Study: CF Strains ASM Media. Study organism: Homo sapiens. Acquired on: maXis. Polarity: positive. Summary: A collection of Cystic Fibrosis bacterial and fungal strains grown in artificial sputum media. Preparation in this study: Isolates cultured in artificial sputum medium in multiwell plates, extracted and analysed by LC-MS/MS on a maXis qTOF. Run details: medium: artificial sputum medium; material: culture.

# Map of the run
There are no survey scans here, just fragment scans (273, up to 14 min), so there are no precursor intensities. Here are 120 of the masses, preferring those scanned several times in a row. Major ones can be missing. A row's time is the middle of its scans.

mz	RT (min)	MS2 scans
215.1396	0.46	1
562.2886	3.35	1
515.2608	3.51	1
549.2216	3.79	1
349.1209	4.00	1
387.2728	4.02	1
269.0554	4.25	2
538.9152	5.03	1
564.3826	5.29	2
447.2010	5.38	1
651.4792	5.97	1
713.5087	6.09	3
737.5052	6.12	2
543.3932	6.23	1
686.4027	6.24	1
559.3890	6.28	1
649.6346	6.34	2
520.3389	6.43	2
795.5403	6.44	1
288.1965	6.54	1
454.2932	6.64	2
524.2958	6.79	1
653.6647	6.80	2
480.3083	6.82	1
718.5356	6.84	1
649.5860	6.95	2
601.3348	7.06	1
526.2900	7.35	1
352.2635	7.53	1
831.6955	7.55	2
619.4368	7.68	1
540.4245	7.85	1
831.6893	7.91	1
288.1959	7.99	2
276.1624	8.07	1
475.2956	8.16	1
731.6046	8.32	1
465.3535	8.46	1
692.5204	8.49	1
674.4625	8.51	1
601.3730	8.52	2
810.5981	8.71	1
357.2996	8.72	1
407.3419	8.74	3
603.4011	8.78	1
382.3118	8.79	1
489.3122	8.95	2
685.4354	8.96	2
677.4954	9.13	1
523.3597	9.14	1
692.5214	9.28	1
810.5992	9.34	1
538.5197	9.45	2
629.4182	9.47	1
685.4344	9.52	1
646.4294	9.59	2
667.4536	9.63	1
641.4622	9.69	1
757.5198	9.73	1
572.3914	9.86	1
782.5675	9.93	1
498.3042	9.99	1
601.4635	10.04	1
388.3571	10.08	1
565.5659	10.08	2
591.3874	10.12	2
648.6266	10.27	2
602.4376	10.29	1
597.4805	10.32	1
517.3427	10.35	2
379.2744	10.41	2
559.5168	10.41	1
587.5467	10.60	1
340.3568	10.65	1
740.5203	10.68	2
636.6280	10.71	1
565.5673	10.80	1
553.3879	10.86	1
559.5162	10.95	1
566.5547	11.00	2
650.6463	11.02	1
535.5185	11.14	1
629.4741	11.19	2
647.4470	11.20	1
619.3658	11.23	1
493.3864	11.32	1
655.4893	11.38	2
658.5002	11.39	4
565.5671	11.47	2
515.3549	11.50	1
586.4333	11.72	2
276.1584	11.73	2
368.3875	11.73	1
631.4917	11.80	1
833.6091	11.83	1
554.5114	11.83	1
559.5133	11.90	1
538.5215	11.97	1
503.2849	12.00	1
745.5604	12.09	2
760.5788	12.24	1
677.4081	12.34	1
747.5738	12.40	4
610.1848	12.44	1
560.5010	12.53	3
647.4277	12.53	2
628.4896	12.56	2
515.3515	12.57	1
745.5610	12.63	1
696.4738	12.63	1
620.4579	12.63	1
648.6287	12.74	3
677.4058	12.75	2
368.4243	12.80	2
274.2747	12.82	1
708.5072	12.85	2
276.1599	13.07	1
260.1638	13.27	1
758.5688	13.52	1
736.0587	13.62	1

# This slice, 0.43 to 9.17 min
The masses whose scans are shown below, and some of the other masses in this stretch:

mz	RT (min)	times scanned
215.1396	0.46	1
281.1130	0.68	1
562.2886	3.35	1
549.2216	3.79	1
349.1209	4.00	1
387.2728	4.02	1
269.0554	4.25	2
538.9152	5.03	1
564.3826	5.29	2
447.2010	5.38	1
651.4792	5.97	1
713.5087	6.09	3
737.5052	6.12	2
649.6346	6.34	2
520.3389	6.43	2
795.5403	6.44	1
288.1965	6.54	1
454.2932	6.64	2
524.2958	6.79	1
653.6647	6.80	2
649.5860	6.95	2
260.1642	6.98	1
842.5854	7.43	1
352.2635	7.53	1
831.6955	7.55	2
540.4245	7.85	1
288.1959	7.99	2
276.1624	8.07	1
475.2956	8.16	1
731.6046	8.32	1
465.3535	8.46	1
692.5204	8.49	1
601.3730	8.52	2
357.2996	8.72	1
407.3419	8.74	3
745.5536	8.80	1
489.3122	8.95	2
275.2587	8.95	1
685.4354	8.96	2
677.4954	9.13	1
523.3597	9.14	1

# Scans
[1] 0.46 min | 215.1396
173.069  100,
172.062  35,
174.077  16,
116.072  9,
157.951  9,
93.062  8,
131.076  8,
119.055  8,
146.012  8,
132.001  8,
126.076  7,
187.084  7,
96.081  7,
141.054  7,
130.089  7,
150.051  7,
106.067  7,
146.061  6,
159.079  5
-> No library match. No formula scored well. Fragments with one fitting formula: 116.072 C5H10NO2+, 96.081 C6H10N+.

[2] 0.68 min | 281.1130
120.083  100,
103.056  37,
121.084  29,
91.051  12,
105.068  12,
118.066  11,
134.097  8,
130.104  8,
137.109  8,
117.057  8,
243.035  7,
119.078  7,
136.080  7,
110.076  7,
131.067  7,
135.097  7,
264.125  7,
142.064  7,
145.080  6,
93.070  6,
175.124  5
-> C13H17N2O5+; most likely C13H16N2O5 as [M+H]+. No structure assigned. Much of the strong signal is not assigned to this ion.

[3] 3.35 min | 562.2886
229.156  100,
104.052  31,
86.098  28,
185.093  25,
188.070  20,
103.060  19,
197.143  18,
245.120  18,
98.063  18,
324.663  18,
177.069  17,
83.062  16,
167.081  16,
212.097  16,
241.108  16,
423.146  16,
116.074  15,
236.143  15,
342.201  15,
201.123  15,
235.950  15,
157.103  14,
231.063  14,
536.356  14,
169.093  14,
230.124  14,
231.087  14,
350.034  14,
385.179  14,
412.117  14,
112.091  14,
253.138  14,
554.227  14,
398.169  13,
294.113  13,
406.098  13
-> Best ion formula, uncertain: C24H44N5O8S+. This spectrum alone may not be enough to confirm it. (p = 0.61).
Fragment ions:
- m/z 104.052 C4H10NS+
- m/z 157.103 C9H17S+
- m/z 167.081 C8H11N2O2+
- m/z 185.093 C8H13N2O3+
- m/z 188.070 C11H10NO2+
- m/z 201.123 C9H17N2O3+
- m/z 212.097 C8H14N5S+
- m/z 229.156 C11H21N2O3+
- m/z 230.124 C8H16N5O3+
- m/z 245.120 C12H21O3S+

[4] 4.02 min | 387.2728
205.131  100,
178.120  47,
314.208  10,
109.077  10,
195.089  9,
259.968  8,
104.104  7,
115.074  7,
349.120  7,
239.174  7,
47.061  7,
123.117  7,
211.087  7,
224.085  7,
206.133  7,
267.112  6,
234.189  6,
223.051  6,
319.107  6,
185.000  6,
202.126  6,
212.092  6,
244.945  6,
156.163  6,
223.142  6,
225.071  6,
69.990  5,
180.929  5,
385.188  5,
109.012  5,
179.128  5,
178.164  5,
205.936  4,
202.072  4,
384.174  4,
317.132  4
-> The ion is C20H36N4NaO2+. This scan alone may not settle the call. (p = 0.96).
Fragment ions:
- m/z 109.077 C6H9N2+
- m/z 123.117 C9H15+
- m/z 178.120 C9H17NNaO+
- m/z 179.128 C9H15N4+
- m/z 205.131 C10H18N2NaO+
- m/z 223.142 C10H20N2NaO2+
- m/z 314.208 C18H29NNaO2+ loss of C2H7N3

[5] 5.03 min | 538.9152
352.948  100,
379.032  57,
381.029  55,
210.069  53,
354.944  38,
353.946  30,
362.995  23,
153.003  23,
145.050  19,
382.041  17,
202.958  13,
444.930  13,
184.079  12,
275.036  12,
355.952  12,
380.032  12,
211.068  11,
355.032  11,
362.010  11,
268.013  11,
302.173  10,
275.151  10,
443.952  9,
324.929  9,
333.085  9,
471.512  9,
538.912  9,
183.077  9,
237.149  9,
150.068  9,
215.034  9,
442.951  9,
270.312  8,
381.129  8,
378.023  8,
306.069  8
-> Best ion formula, uncertain: C21H17Br2O5S+. (p = 0.58).
Fragment ions:
- m/z 145.050 C6H9O4+
- m/z 215.034 C12H7O4+
- m/z 352.948 C14H10BrO4S+
- m/z 354.944 C17H8BrO2S+
- m/z 355.032 C19H16BrO2+
- m/z 379.032 C21H16BrO2+
- m/z 538.912 C21H17Br2O5S+ precursor
Candidates for C21H16Br2O5S [M+H]+, with the chance of each:
- Bromocresol purple, Cc1cc(C2(c3cc(C)c(O)c(Br)c3)OS(=O)(=O)c3ccccc32)cc(Br)c1O 0.38
- not listed 0.62

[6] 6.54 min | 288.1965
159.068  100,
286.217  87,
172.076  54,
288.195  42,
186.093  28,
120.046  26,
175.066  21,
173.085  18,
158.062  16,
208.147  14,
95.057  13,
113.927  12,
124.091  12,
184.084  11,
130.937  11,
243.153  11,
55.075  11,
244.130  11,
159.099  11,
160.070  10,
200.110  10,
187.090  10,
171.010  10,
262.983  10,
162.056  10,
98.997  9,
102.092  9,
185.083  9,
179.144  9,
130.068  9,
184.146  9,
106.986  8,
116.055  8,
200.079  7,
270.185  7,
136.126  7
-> The ion is C18H26NO2+.

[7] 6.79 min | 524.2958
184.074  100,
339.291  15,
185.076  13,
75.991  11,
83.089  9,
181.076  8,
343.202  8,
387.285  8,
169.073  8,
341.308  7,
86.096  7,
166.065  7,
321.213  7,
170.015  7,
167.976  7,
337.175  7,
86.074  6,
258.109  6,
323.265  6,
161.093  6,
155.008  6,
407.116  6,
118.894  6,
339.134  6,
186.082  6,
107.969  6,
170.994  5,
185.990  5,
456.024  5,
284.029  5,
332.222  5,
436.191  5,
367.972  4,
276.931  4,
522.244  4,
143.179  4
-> Likely the lipid LPS 18:1 (C24H46NO9P, [M+H]+). This scan alone may not settle the call. (p = 0.72).
Fragment ions:
- m/z 86.096 C5H12N+
- m/z 143.179 C10H23+
- m/z 166.065 C12H8N+
- m/z 258.109 C8H21NO6P+
- m/z 337.175 C15H30O6P+
- m/z 339.291 C21H39O3+
- m/z 343.202 C18H32O4P+

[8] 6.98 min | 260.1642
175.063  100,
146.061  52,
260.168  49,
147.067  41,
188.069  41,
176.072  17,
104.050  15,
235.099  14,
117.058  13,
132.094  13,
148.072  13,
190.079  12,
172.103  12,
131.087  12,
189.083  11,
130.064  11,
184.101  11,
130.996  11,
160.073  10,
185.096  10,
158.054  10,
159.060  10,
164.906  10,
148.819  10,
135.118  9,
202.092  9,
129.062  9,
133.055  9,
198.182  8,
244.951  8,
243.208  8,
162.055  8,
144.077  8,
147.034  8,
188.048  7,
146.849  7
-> Likely 2-heptyl-3-hydroxy-4(1H)-Quinolone, CCCCCCCc1nc2ccccc2c(O)c1O or a close isomer (C16H21NO2, [M+H]+). (p = 0.75). Likely class: Quinolines and derivatives.
Fragment ions:
- m/z 104.050 C7H6N+
- m/z 130.064 C9H8N+
- m/z 131.087 C10H11+
- m/z 146.061 C9H8NO+
- m/z 162.055 C9H8NO2+ loss of C7H14
- m/z 176.072 C10H10NO2+ loss of C6H12
- m/z 185.096 C13H13O+ loss of C3H9NO
- m/z 188.069 C11H10NO2+ loss of C5H12
Candidates for C16H21NO2 [M+H]+, with the chance of each:
- 2-heptyl-3-hydroxy-4(1H)-Quinolone, CCCCCCCc1nc2ccccc2c(O)c1O 0.43
- not listed 0.57

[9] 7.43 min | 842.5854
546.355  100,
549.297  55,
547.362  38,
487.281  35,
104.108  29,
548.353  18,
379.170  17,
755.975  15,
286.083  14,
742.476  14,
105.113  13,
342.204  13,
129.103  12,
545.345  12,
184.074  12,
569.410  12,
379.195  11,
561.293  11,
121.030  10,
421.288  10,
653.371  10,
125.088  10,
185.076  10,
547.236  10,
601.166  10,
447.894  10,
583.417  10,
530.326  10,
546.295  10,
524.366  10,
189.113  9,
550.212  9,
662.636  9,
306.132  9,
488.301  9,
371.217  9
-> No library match. No formula scored well. Fragments with one fitting formula: 129.103 C6H13N2O+, 104.108 C5H14NO+. Often a marker: 104.108 (choline); isomers are possible.

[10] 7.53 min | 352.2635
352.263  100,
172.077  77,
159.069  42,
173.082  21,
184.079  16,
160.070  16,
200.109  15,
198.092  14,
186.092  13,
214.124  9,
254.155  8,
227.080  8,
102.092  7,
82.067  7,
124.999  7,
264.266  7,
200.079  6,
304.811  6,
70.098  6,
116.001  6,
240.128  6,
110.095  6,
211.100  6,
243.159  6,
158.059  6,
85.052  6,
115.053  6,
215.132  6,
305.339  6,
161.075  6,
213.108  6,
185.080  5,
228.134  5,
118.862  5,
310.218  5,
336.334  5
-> [M+H]+ of C24H33NO; a weak lead is 2-pentadeca-6,9-dienyl-1H-quinolin-4-one, CCCCCC=CCC=CCCCCCc1cc(=O)c2ccccc2[nH]1 or something close to it. (p = 0.51).
Fragment ions:
- m/z 102.092 C5H12NO+
- m/z 110.095 C7H12N+
- m/z 172.077 C11H10NO+
- m/z 186.092 C12H12NO+
- m/z 198.092 C13H12NO+
- m/z 200.109 C13H14NO+
- m/z 214.124 C14H16NO+
- m/z 254.155 C17H20NO+ loss of C7H14
- m/z 310.218 C21H28NO+ loss of C3H6
- m/z 352.263 C24H34NO+ precursor

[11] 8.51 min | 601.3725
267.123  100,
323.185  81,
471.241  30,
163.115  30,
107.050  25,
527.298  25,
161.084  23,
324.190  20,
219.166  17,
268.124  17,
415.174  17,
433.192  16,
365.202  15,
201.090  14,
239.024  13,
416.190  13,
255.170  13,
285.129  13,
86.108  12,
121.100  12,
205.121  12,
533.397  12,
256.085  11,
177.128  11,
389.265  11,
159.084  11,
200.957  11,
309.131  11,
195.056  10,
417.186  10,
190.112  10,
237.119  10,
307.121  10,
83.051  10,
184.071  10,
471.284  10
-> C35H53O8+; most likely C35H52O8 as [M+H]+. No structure assigned. This scan alone may not settle the call. (p = 0.74).
Fragment ions:
- m/z 107.050 C7H7O+
- m/z 121.100 C9H13+
- m/z 177.128 C12H17O+
- m/z 201.090 C13H13O2+
- m/z 205.121 C13H17O2+
- m/z 267.123 C14H19O5+
- m/z 285.129 C21H17O+
- m/z 323.185 C18H27O5+
- m/z 415.174 C23H27O7+
- m/z 471.241 C27H35O7+
- m/z 527.298 C31H43O7+ loss of C4H10O

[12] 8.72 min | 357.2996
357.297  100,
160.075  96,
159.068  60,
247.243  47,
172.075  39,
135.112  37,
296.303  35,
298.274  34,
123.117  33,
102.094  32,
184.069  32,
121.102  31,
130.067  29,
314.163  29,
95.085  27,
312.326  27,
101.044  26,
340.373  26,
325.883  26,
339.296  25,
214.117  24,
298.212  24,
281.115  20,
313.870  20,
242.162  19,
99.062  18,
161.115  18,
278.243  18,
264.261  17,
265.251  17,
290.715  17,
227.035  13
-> Best ion formula, uncertain: C21H41O4+.

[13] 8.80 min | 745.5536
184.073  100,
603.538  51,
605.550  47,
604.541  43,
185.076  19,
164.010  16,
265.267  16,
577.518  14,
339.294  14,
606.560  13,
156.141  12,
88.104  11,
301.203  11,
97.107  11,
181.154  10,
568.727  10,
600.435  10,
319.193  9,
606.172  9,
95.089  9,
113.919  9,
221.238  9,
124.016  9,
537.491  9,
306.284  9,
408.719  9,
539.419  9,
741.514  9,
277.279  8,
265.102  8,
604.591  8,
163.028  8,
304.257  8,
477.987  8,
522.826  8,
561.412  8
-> Best ion formula, uncertain: C40H78N2O8P+. This scan alone may not settle the call. (p = 0.65).
Fragment ions:
- m/z 124.016 C2H7NO3P+
- m/z 164.010 C4H7NO4P+
- m/z 184.073 C5H15NO4P+
- m/z 604.541 C35H75NO4P+

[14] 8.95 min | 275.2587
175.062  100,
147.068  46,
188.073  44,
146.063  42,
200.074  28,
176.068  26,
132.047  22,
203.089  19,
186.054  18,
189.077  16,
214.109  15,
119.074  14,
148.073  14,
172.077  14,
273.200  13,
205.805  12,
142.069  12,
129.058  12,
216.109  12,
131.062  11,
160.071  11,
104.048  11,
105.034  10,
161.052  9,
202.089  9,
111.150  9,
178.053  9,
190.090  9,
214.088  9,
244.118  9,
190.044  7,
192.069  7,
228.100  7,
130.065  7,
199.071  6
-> Best ion formula, uncertain: C16H35O3+. Another ion of the same compound would help confirm this. Much of the strong signal is not assigned to this ion.

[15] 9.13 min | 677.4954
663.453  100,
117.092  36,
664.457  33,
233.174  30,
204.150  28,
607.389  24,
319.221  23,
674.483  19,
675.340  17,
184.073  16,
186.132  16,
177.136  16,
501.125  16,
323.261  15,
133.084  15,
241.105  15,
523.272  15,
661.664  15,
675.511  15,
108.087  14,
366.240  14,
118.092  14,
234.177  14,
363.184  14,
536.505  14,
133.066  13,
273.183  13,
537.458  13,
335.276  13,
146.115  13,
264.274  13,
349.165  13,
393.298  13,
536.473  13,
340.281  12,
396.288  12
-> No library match. No formula scored well. Neutral losses: C2H8NO4P to 536.473. Fragments with one fitting formula: 117.092 C6H13O2+.

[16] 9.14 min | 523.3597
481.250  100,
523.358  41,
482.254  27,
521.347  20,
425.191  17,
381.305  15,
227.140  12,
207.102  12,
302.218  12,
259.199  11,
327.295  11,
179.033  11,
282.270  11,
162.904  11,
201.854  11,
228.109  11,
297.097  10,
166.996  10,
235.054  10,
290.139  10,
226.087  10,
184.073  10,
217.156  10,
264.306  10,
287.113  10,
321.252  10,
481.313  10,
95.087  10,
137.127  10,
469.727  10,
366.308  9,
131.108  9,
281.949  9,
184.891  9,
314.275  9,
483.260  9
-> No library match. No formula scored well. Fragments with one fitting formula: 131.108 C7H15O2+, 95.087 C7H11+.

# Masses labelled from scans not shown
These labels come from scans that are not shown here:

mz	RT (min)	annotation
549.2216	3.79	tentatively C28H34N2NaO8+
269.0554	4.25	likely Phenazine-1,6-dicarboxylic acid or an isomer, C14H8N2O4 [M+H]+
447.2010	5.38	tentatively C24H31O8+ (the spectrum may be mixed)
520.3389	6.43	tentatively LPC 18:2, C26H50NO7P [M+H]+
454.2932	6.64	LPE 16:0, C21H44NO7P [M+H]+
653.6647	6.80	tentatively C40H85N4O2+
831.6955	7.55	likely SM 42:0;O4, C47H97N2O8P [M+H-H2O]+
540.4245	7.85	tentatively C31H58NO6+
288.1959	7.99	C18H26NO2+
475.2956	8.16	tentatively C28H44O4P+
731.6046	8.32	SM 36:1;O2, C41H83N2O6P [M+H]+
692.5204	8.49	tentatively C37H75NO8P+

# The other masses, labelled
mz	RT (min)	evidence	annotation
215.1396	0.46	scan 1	unlabelled
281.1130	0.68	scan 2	probably C13H16N2O5 [M+H]+ (the spectrum may be mixed)
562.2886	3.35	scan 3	tentatively C24H44N5O8S+
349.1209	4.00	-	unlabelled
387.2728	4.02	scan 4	probably C20H36N4NaO2+
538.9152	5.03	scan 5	tentatively C21H17Br2O5S+
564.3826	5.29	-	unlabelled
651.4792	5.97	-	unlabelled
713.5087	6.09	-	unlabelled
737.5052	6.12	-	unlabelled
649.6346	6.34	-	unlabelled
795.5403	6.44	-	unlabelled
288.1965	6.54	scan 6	probably C18H26NO2+
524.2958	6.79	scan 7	likely LPS 18:1, C24H46NO9P [M+H]+
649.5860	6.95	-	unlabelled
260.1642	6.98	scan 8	likely 2-heptyl-3-hydroxy-4(1H)-Quinolone or an isomer, C16H21NO2 [M+H]+
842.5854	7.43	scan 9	unlabelled
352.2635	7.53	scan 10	tentatively 2-pentadeca-6,9-dienyl-1H-quinolin-4-one or an isomer, C24H33NO [M+H]+
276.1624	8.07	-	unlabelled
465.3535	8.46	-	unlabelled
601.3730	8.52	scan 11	probably C35H52O8 [M+H]+
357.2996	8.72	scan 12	tentatively C21H41O4+
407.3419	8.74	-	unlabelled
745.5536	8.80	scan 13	tentatively C40H78N2O8P+
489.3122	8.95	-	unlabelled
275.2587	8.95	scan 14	tentatively C16H35O3+ (the spectrum may be mixed)
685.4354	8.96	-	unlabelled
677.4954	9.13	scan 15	unlabelled
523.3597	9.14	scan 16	unlabelled